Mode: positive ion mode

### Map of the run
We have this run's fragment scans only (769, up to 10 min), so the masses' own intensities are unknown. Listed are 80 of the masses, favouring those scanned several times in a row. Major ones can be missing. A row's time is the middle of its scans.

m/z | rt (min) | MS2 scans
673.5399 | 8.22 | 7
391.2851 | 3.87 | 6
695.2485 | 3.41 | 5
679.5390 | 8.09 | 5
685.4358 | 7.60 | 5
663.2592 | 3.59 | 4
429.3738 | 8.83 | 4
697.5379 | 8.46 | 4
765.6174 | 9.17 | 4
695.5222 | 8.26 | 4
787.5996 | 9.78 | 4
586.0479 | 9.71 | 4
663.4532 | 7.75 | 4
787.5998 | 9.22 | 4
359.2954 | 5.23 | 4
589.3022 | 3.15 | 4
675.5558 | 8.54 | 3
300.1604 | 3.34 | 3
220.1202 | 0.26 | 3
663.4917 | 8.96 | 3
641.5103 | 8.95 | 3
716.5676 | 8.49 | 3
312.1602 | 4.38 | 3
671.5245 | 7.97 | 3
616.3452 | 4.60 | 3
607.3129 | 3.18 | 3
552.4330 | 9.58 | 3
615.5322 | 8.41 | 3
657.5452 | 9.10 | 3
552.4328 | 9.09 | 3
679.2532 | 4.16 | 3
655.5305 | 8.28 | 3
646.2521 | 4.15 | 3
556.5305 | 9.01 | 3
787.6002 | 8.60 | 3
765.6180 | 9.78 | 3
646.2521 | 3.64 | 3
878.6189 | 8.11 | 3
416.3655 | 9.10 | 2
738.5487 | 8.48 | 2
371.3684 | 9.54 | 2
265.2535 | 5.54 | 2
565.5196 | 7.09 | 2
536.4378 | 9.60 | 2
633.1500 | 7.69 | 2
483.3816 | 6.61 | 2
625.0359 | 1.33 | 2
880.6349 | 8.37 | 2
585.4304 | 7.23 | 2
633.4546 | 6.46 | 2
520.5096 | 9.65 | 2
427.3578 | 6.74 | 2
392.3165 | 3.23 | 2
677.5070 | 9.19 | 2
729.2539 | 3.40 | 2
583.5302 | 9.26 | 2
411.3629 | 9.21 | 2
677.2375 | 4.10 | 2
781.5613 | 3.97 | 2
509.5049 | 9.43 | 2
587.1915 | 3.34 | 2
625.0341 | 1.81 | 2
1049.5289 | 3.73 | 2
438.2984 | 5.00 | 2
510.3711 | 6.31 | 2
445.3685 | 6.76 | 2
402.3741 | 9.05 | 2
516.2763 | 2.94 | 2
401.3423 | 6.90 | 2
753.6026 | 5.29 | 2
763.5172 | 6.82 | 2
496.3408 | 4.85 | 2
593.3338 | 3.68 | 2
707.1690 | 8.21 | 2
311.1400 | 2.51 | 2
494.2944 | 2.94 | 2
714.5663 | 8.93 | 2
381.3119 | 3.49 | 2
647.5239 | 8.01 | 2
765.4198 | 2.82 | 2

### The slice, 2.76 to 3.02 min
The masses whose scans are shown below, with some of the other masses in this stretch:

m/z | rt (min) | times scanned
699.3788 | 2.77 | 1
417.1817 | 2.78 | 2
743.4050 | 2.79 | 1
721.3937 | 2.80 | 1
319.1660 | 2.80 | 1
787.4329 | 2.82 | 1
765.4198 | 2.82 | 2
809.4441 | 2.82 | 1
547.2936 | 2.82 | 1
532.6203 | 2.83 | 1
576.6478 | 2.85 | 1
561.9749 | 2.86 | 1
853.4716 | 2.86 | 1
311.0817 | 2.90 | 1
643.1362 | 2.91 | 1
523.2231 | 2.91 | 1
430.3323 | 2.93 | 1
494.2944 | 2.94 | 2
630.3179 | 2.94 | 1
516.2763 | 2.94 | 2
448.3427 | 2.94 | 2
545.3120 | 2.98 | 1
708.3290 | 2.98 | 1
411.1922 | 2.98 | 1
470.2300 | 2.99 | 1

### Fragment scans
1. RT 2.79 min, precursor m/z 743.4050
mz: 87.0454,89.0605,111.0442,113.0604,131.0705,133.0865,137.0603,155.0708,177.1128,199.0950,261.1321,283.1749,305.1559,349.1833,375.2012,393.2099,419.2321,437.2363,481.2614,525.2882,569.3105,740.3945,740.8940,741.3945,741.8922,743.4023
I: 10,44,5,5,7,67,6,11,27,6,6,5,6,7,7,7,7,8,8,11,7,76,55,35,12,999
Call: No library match. No formula scored well. Fragments with one fitting formula: 113.0604 C6H9O2+, 89.0605 C4H9O2+, 87.0454 C4H7O2+.

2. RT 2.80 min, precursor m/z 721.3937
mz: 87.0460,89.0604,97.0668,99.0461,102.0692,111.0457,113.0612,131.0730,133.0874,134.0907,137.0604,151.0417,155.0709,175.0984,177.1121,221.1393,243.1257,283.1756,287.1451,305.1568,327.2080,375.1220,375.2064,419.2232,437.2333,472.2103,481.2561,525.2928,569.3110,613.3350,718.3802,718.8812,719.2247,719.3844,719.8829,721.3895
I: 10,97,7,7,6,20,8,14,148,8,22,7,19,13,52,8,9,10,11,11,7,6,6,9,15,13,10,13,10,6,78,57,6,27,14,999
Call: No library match. No formula scored well. Fragments with one fitting formula: 133.0874 C6H13O3+, 113.0612 C6H9O2+, 89.0604 C4H9O2+.

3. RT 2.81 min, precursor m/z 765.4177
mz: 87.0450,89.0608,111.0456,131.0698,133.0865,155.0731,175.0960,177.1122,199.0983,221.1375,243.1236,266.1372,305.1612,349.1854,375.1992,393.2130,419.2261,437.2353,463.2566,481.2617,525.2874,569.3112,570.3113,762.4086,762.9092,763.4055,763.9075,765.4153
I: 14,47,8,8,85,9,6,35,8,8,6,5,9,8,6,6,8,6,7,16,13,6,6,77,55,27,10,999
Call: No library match. No formula scored well. Fragments with one fitting formula: 89.0608 C4H9O2+, 87.0450 C4H7O2+.

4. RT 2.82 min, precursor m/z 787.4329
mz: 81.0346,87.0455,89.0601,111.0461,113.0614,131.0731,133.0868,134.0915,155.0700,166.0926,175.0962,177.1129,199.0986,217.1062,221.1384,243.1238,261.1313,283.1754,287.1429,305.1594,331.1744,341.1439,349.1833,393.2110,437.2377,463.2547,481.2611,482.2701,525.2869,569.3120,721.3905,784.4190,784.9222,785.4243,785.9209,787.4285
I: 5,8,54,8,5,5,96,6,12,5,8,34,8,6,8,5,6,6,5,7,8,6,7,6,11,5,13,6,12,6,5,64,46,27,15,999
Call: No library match. No formula scored well. Fragments with one fitting formula: 133.0868 C6H13O3+, 89.0601 C4H9O2+, 81.0346 C5H5O+.

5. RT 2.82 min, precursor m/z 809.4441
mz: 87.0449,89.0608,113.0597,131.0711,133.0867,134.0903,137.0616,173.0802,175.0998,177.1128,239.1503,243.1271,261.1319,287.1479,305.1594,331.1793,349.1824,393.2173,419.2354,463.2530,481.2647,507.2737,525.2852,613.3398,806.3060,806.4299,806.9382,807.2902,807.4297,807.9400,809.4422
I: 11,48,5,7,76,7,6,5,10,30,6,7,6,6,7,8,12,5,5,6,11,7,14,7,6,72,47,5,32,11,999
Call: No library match. No formula scored well. Fragments with one fitting formula: 133.0867 C6H13O3+, 131.0711 C6H11O3+, 89.0608 C4H9O2+, 87.0449 C4H7O2+.

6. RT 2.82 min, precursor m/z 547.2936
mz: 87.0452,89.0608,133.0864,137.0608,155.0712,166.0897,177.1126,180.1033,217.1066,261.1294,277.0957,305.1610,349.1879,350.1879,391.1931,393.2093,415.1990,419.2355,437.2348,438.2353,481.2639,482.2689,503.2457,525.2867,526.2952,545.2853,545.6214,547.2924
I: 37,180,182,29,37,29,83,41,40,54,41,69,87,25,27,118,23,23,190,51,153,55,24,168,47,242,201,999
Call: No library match. No formula scored well. Fragments with one fitting formula: 155.0712 C8H11O3+, 89.0608 C4H9O2+, 87.0452 C4H7O2+.

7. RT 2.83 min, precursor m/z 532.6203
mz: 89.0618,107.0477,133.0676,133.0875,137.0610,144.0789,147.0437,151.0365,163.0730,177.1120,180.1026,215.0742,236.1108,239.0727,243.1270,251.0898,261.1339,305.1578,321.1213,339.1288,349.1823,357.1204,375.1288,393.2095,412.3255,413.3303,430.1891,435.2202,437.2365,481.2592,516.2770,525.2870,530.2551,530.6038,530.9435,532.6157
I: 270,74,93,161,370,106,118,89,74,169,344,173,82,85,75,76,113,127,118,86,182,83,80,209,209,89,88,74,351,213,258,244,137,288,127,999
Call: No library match. No formula scored well. Fragments with one fitting formula: 137.0610 C8H9O2+, 133.0875 C6H13O3+.

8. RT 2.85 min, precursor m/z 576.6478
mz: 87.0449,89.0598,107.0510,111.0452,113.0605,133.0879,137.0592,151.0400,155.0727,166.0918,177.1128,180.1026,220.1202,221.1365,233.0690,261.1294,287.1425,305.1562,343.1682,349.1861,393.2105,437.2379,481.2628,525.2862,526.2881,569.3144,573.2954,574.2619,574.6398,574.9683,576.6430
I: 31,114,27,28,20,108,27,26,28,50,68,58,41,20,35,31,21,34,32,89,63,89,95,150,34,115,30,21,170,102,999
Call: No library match. No formula scored well. Fragments with one fitting formula: 113.0605 C6H9O2+, 111.0452 C6H7O2+, 89.0598 C4H9O2+, 87.0449 C4H7O2+.

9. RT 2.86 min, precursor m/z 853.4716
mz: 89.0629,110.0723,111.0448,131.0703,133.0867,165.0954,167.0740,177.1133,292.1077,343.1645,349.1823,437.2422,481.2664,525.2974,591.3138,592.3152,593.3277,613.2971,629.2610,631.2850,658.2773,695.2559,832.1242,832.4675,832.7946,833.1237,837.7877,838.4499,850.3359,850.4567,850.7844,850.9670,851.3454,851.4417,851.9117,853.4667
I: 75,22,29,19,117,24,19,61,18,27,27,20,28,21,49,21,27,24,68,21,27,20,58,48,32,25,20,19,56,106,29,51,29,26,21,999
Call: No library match. No formula scored well. Fragments with one fitting formula: 133.0867 C6H13O3+, 111.0448 C6H7O2+.

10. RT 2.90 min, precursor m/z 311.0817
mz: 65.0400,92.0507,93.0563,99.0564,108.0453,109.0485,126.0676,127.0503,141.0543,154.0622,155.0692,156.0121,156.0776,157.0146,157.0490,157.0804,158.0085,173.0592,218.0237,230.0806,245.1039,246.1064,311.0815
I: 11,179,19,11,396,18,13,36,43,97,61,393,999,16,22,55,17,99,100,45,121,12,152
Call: [M+H]+ of C12H14N4O4S, probably Sulfadimethoxine, COc1cc(NS(=O)(=O)c2ccc(N)cc2)nc(OC)n1. Likely class: Benzene and substituted derivatives.
Assigned peaks: 92.0507 C6H6N+ from *c1ccc(N)cc1 | 108.0453 C6H6NO+ | 154.0622 C6H8N3O2+ from *Nc1cc(OC)nc(OC)n1 | 156.0121 C6H6NO2S+ from *S(=O)(=O)c1ccc(N)cc1 | 156.0776 C6H10N3O2+ from *Nc1cc(OC)nc(OC)n1 | 218.0237 C6H8N3O4S+ from *S(=O)(=O)Nc1cc(OC)nc(OC)n1 | 245.1039 C12H13N4O2+ (loss of H2O2S) | 311.0815 C12H15N4O4S+ (precursor)
Ranked candidates for C12H14N4O4S [M+H]+: Sulfadimethoxine, COc1cc(NS(=O)(=O)c2ccc(N)cc2)nc(OC)n1 (79%) | sulphamoprine, COc1cc(OC)nc(NS(=O)(=O)c2ccc(N)cc2)n1 (9%) | Sulfadoxine, COc1ncnc(NS(=O)(=O)c2ccc(N)cc2)c1OC (5%) | something else (7%)

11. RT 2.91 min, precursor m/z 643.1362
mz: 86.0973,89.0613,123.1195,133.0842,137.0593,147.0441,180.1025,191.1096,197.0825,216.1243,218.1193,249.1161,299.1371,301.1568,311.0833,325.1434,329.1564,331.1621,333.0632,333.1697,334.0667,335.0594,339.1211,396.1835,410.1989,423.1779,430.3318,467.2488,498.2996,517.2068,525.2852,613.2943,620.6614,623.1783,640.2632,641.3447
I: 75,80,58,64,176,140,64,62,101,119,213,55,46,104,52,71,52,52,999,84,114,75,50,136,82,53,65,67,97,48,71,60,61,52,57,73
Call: Appears at about the same time as scan 10, and the two masses fit one molecule, C12H14N4O4S, as [M+H]+ there and [2M+Na]+ here. That would make the ion C24H28N8NaO8S2+.
Assigned peaks: 86.0973 C5H12N+ | 137.0593 C6H7N3O+• | 147.0441 C9H7O2+ | 180.1025 C10H14NO2+ | 410.1989 C23H25N5NaO+

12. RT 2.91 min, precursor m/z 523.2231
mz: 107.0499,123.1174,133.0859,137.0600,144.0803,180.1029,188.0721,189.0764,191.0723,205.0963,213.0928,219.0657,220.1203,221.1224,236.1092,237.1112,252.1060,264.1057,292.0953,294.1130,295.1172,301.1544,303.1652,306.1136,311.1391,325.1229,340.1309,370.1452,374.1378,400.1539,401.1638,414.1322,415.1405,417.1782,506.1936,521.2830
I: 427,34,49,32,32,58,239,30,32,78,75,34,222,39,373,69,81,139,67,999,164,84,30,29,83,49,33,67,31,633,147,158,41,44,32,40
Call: Best ion formula, uncertain: C32H31N2O5+.
Assigned peaks: 107.0499 C7H7O+ | 180.1029 C10H14NO2+ | 188.0721 C11H10NO2+ | 213.0928 C14H13O2+ | 220.1203 C9H18NO5+ | 236.1092 C16H14NO+ | 294.1130 C18H16NO3+ | 311.1391 C18H19N2O3+ | 325.1229 C23H17O2+ (loss of C9H14N2O3) | 370.1452 C24H20NO3+ (loss of C8H11NO2) | 401.1638 C25H23NO4+•

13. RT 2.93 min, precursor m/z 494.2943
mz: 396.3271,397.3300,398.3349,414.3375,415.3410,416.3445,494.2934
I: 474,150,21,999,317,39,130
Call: Likely formula C27H43NO5S ([M+H]+, ion C27H44NO5S+).
Assigned peaks: 396.3271 C27H42NO+ (loss of H2O4S) | 414.3375 C27H44NO2+ (loss of SO3) | 494.2934 C27H44NO5S+ (precursor)

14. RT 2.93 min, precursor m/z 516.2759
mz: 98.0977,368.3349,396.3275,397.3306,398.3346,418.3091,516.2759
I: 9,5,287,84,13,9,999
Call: Comes out with scan 13, and the two masses fit one molecule, C27H43NO5S, as [M+H]+ there and [M+Na]+ here. The ion is then C27H43NNaO5S+.
Assigned peaks: 396.3275 C25H43NNaO+ (loss of C2O4S) | 516.2759 C27H43NNaO5S+ (precursor)

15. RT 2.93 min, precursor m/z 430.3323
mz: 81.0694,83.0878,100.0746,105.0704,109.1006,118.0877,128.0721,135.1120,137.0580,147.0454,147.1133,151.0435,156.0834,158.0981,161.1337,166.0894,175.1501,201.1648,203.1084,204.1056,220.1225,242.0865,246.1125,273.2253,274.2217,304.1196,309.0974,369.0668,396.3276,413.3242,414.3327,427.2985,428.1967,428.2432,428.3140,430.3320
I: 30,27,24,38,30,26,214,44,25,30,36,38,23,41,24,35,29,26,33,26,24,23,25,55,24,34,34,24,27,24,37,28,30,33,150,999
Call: Best ion formula, uncertain: C27H44NO3+.

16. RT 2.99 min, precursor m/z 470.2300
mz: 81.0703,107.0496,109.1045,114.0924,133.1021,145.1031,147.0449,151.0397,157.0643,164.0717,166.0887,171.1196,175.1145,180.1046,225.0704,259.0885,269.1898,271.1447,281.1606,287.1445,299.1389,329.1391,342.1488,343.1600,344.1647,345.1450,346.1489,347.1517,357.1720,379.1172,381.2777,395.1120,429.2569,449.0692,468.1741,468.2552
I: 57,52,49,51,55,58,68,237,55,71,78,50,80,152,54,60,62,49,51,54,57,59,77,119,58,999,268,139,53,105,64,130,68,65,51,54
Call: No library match. No formula scored well. Fragments with one fitting formula: 133.1021 C10H13+, 114.0924 C6H12NO+, 81.0703 C6H9+.

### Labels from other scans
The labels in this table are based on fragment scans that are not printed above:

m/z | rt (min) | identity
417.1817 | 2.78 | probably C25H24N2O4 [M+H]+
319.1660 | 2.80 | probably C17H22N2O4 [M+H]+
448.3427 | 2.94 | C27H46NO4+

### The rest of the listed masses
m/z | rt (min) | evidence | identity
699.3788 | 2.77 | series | probably an ethoxylated polymer, in a series 44.026 Da apart in neutral mass
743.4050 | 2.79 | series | probably an ethoxylated polymer, in a series 44.026 Da apart in neutral mass
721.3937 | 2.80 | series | probably an ethoxylated polymer, in a series 44.026 Da apart in neutral mass
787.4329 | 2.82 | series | probably an ethoxylated polymer, in a series 44.026 Da apart in neutral mass
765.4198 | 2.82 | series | probably an ethoxylated polymer, in a series 44.026 Da apart in neutral mass
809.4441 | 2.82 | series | probably an ethoxylated polymer, in a series 44.026 Da apart in neutral mass
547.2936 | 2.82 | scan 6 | unlabelled
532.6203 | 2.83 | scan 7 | unlabelled
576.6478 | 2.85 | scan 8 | unlabelled
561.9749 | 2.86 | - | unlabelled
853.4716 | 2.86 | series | probably an ethoxylated polymer, in a series 44.026 Da apart in neutral mass
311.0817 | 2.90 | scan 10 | likely Sulfadimethoxine, C12H14N4O4S [M+H]+, often an added standard
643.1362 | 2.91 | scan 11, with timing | probably [2M+Na]+ of the molecule that gives 311.0817 (likely Sulfadimethoxine), often an added standard
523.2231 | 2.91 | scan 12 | tentatively C32H31N2O5+
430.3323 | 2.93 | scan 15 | tentatively C27H44NO3+
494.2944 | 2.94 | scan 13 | probably C27H43NO5S [M+H]+
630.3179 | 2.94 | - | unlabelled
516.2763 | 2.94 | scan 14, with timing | probably [M+Na]+ of the molecule that gives 494.2944 (C27H43NO5S)
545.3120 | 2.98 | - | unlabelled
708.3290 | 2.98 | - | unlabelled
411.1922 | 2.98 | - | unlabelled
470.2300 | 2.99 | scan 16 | unlabelled

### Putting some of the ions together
- At 2.90 min, 2 masses probably come from one molecule, likely Sulfadimethoxine (C12H14N4O4S), often an added standard: 311.0817 [M+H]+ and 643.1362 [2M+Na]+.
- At 2.94 min, 2 masses probably come from one molecule, C27H43NO5S: 494.2944 [M+H]+ and 516.2763 [M+Na]+.